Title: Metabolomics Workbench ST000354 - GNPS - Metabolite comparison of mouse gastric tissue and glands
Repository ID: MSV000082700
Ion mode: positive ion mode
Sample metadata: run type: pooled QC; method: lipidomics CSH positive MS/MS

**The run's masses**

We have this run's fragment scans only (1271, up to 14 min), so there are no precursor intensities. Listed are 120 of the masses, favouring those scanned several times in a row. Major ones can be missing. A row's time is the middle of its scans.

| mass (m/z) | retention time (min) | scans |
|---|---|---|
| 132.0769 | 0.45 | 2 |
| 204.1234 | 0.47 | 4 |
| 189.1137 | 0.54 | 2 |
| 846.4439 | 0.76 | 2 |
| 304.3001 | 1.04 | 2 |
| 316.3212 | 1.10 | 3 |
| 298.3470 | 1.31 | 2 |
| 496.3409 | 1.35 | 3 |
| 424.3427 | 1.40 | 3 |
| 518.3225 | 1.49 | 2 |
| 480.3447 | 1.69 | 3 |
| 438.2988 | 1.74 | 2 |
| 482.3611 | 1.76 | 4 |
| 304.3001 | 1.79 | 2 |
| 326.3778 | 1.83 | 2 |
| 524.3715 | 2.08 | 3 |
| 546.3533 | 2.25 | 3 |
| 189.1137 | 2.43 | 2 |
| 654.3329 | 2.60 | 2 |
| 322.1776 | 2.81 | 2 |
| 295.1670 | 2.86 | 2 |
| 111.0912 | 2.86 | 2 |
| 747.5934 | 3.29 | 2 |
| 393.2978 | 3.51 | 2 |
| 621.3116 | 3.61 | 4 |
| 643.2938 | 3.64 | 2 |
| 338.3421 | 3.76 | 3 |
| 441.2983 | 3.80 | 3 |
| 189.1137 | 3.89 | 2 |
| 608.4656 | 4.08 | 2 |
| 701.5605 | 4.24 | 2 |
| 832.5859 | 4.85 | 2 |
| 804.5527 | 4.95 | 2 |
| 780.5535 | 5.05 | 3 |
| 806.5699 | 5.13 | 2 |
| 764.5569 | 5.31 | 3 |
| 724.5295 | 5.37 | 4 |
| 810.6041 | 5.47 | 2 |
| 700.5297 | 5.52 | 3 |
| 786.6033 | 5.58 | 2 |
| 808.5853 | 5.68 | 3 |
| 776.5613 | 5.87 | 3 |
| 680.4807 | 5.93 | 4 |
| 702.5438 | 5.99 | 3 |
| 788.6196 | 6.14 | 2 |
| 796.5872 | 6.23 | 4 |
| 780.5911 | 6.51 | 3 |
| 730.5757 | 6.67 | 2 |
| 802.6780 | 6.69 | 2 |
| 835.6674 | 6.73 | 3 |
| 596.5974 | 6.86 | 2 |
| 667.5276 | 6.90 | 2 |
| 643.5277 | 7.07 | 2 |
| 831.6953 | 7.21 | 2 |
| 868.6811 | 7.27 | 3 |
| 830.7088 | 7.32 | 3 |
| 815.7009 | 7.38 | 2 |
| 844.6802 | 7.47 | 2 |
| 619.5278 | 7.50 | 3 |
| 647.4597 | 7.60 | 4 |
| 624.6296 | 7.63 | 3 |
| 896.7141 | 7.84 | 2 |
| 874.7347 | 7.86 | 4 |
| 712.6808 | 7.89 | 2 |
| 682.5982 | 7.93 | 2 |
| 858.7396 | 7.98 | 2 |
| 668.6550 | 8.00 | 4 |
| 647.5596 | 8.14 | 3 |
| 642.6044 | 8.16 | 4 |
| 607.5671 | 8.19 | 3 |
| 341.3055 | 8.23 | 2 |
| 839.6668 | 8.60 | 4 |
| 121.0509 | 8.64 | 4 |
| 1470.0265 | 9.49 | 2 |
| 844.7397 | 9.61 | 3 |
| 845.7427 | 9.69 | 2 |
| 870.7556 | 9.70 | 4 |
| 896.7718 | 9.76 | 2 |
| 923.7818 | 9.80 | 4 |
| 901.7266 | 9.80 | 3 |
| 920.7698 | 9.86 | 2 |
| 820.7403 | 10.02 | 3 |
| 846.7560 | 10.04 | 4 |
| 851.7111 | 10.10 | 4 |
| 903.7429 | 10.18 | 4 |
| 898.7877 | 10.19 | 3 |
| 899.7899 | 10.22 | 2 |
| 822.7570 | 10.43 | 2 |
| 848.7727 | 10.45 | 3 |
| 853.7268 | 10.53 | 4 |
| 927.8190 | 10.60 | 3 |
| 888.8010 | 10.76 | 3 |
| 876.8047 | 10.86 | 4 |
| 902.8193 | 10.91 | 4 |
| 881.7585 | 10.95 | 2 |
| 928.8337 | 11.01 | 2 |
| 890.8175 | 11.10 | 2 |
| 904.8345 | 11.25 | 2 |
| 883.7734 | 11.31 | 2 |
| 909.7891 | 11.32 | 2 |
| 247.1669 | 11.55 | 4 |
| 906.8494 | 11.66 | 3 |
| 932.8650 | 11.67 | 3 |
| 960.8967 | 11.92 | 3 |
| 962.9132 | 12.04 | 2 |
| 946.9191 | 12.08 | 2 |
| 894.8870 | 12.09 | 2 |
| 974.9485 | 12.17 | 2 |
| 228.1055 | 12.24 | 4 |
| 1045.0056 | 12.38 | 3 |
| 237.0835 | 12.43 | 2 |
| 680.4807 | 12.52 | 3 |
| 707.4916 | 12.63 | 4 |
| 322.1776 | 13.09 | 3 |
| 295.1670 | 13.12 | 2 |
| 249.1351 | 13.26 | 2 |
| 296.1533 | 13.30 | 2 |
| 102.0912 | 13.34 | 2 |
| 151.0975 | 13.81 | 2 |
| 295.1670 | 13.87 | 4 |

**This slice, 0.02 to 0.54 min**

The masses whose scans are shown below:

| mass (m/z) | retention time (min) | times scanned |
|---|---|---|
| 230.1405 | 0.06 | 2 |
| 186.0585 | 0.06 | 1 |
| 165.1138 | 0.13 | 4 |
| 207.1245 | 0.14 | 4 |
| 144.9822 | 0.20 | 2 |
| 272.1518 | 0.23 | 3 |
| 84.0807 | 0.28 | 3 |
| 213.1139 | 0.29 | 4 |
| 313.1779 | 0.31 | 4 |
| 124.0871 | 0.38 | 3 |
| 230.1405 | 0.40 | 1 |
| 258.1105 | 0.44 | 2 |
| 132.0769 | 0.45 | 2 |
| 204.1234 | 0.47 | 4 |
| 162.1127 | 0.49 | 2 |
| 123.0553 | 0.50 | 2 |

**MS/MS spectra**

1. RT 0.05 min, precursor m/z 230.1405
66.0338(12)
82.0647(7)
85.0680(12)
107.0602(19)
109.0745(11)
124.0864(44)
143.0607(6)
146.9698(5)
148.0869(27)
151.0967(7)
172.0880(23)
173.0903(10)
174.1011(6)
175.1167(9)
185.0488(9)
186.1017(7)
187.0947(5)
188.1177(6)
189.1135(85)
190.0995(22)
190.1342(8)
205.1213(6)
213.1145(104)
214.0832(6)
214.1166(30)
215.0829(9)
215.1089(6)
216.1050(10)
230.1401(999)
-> Best ion formula, uncertain: C12H16N5+. A better scan would help confirm this.

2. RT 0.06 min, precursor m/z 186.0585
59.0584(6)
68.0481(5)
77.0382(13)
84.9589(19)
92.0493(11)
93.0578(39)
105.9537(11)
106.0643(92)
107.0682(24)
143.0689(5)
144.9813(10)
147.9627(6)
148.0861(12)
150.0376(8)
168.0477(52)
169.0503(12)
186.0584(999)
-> C8H12NO2S+; most likely C8H11NO2S as [M+H]+. No structure assigned.
Peak formulas, by exact mass:
77.0382: C6H5+
92.0493: C6H6N+ loss of C2H6O2S
93.0578: C6H7N+•
106.0643: C7H8N+ loss of CH4O2S
150.0376: C8H8NS+ loss of 2 H2O
168.0477: C8H10NOS+ loss of H2O
186.0584: precursor

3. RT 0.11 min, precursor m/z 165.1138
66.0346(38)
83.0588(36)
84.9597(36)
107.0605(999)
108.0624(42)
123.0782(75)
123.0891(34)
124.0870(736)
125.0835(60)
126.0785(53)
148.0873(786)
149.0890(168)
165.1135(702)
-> Composition C8H13N4+; not identified further.
Peak formulas, by exact mass:
107.0605: C6H7N2+ loss of C2H6N2
124.0870: C6H10N3+ loss of C2H3N
148.0873: C8H10N3+ loss of NH3
165.1135: precursor

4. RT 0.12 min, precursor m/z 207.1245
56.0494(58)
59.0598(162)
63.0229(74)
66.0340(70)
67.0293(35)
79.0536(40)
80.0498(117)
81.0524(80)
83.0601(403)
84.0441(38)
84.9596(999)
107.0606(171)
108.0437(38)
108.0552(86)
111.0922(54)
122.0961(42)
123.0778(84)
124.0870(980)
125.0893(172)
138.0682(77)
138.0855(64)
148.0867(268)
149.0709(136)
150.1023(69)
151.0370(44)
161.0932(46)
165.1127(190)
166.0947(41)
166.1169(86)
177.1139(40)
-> Composition C10H15N4O+; not identified further.
Peak formulas, by exact mass:
56.0494: C3H6N+
59.0598: C2H7N2+
63.0229: C5H3+
66.0340: C4H4N+
80.0498: C5H6N+
83.0601: C4H7N2+
107.0606: C6H7N2+
108.0552: C5H6N3+ loss of C5H9NO
111.0922: C6H11N2+ loss of C4H4N2O
122.0961: C8H12N+ loss of C2H3N3O
124.0870: C6H10N3+ loss of C4H5NO
148.0867: C8H10N3+ loss of C2H5NO
149.0709: C8H9N2O+ loss of C2H6N2
150.1023: C8H12N3+ loss of C2H3NO
165.1127: C8H13N4+ loss of C2H2O

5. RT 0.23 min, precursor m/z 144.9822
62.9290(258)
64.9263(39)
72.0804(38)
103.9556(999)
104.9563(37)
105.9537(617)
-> Reads as inorganic or metal-containing ion.

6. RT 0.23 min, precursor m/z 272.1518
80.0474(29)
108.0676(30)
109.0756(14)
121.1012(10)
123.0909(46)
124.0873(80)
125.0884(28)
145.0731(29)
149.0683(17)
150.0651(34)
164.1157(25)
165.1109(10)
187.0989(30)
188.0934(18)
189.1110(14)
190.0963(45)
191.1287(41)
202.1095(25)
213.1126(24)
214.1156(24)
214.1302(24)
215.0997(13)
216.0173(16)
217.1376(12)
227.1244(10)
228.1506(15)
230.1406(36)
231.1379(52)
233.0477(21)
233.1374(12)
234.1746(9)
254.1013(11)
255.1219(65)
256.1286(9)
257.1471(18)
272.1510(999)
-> Losses from the precursor: C2H2O to 230.1406. Small ions: 123.0909 C7H11N2+, 121.1012 C9H13+, 109.0756 C6H9N2+. Formula: undetermined. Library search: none.

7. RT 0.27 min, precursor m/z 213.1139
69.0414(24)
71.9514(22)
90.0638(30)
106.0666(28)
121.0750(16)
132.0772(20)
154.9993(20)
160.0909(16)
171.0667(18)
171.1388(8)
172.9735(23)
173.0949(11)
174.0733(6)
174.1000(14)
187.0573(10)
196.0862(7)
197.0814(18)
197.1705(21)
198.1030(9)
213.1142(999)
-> Best ion formula, uncertain: C12H13N4+. A better scan would help confirm this.

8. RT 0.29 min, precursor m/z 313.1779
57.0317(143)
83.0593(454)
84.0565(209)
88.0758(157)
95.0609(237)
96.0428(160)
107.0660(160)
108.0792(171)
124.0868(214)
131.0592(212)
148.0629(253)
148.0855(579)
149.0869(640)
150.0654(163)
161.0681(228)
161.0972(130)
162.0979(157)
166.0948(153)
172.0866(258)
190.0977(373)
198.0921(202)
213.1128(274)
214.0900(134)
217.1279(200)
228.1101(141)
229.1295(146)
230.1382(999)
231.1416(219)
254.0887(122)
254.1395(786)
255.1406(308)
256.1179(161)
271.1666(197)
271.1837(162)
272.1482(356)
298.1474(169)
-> Best ion formula, uncertain: C16H21N6O+.

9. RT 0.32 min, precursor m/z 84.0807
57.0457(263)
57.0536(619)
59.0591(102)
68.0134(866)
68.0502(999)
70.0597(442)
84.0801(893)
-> Composition C5H10N+; not identified further. A better scan would help confirm this.

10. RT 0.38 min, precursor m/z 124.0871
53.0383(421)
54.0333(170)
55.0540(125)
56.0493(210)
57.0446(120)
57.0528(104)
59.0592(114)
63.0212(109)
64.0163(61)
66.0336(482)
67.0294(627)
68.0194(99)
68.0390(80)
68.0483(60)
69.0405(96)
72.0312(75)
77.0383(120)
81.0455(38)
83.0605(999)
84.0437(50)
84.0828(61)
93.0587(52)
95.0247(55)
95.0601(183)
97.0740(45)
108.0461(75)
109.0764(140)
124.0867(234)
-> Composition C6H10N3+; not identified further.
Peak formulas, by exact mass:
53.0383: C4H5+ loss of C2H5N3
54.0333: C3H4N+ loss of C3H6N2
55.0540: C4H7+ loss of C2H3N3
56.0493: C3H6N+ loss of C3H4N2
57.0446: C2H5N2+ loss of C4H5N
66.0336: C4H4N+ loss of C2H6N2
67.0294: C3H3N2+ loss of C3H7N
83.0605: C4H7N2+ loss of C2H3N
95.0601: C5H7N2+ loss of CH3N
124.0867: precursor

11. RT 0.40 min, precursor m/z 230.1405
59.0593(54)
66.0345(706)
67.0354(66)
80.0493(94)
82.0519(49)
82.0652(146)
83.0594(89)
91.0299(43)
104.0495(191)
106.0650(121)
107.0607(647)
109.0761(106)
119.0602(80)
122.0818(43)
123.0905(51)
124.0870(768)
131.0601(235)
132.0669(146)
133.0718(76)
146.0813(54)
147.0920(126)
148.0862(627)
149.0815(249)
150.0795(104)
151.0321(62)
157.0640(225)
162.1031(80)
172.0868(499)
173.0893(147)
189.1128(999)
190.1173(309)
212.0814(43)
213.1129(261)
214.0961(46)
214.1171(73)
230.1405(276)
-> Composition C12H16N5+; not identified further. A better scan would help confirm this.
Peak formulas, by exact mass:
59.0593: C2H7N2+
66.0345: C4H4N+
80.0493: C5H6N+
82.0652: C5H8N+
83.0594: C4H7N2+
104.0495: C7H6N+
106.0650: C7H8N+
107.0607: C6H7N2+
109.0761: C6H9N2+
119.0602: C7H7N2+
123.0905: C7H11N2+
124.0870: C6H10N3+
131.0601: C8H7N2+ loss of C4H9N3
147.0920: C9H11N2+ loss of C3H5N3
148.0862: C8H10N3+ loss of C4H6N2
149.0815: C7H9N4+ loss of C5H7N
157.0640: C9H7N3+•
162.1031: C9H12N3+ loss of C3H4N2
172.0868: C10H10N3+ loss of C2H6N2
189.1128: C10H13N4+ loss of C2H3N
213.1129: C12H13N4+ loss of NH3
230.1405: precursor

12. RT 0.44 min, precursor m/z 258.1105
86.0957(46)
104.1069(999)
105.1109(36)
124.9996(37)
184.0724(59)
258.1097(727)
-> Neutral formula C8H20NO6P ([M+H]+); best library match Glycero-3-phosphocholine, SMILES C(C[N+](C)(C)C)OP(=O)([O-])OCC(O)CO.
Peak formulas, by exact mass:
86.0957: C5H12N+
104.1069: C5H14NO+
124.9996: C2H6O4P+
184.0724: C5H15NO4P+ loss of C3H6O2
258.1097: precursor

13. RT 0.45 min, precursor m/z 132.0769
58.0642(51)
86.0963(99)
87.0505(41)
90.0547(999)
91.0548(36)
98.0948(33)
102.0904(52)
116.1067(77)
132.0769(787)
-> [M+H]+ of C4H9N3O2; best candidate, uncertain: Creatine, CN(CC(=O)O)C(=N)N. This spectrum alone may not be enough to confirm it.
Peak formulas, by exact mass:
58.0642: C3H8N+ loss of CH2N2O2
90.0547: C3H8NO2+ loss of CH2N2
132.0769: precursor
Chance of each structure for C4H9N3O2 [M+H]+:
Creatine, CN(CC(=O)O)C(=N)N: 0.57
other: 0.43

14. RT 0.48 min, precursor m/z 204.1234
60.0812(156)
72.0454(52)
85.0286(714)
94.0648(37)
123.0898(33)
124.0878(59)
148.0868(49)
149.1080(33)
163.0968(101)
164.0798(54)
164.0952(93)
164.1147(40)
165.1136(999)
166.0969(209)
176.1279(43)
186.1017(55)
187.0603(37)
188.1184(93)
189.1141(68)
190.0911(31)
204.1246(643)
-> Small ions: 85.0286 C4H5O2+, 60.0812 C3H10N+. Formula: undetermined. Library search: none.

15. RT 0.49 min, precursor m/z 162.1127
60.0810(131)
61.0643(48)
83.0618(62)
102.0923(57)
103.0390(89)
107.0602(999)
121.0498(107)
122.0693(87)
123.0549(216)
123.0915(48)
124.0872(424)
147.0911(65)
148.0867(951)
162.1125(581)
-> Composition C7H16NO3+; not identified further. A better scan would help confirm this. Much of the strong signal is not assigned to this ion.

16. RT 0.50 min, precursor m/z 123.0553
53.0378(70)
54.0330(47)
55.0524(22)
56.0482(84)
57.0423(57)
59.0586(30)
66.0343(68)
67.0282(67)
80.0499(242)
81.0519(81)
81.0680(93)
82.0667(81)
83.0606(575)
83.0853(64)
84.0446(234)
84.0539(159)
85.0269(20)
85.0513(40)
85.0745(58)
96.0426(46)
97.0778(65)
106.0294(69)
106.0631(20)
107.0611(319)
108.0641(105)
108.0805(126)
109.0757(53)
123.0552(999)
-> C6H7N2O+; most likely C6H6N2O as [M+H]+. No structure assigned.
Peak formulas, by exact mass:
53.0378: C4H5+ loss of C2H2N2O
54.0330: C3H4N+ loss of C3H3NO
66.0343: C4H4N+ loss of C2H3NO
67.0282: C3H3N2+ loss of C3H4O
80.0499: C5H6N+ loss of HNCO
84.0446: C4H6NO+ loss of C2HN
106.0294: C6H4NO+ loss of NH3
123.0552: precursor
Chance of each structure for C6H6N2O [M+H]+:
Nicotinamide, NC(=O)c1cccnc1: 0.38
1H-pyrrolo[1,2-d][1,2,4]oxadiazine, C1=NOCc2cccn21: 0.08
5H-imidazo[2,1-b][1,3]oxazine, C1=COc2nccn2C1: 0.07
other: 0.47

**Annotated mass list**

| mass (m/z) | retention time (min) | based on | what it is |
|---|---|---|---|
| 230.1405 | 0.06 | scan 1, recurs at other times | tentatively C12H16N5+ (perhaps background, or a peak's tail) |
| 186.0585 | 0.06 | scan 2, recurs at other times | probably C8H11NO2S [M+H]+ (perhaps background, or a peak's tail) |
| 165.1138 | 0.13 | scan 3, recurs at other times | C8H13N4+ (perhaps background, or a peak's tail) |
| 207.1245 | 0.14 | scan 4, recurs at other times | C10H15N4O+ (perhaps background, or a peak's tail) |
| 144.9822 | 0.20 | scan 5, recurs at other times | probably an inorganic or metal-containing ion (perhaps background, or a peak's tail) |
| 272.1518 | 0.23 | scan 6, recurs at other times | unknown (perhaps background, or a peak's tail) |
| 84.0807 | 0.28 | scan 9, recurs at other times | probably C5H10N+ (perhaps background, or a peak's tail) |
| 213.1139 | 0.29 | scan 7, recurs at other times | tentatively C12H13N4+ (perhaps background, or a peak's tail) |
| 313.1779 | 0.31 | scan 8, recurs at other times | tentatively C16H21N6O+ (perhaps background, or a peak's tail) |
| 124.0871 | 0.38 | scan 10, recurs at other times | C6H10N3+ (perhaps background, or a peak's tail) |
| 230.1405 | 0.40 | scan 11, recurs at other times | probably C12H16N5+ (perhaps background, or a peak's tail) |
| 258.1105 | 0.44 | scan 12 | putatively Glycero-3-phosphocholine, C8H20NO6P [M+H]+ |
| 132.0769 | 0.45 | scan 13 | tentatively Creatine, C4H9N3O2 [M+H]+ |
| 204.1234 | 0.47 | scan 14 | unknown |
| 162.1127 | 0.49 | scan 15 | probably C7H16NO3+ (the spectrum may be mixed) |
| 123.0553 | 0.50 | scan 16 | probably C6H6N2O [M+H]+ |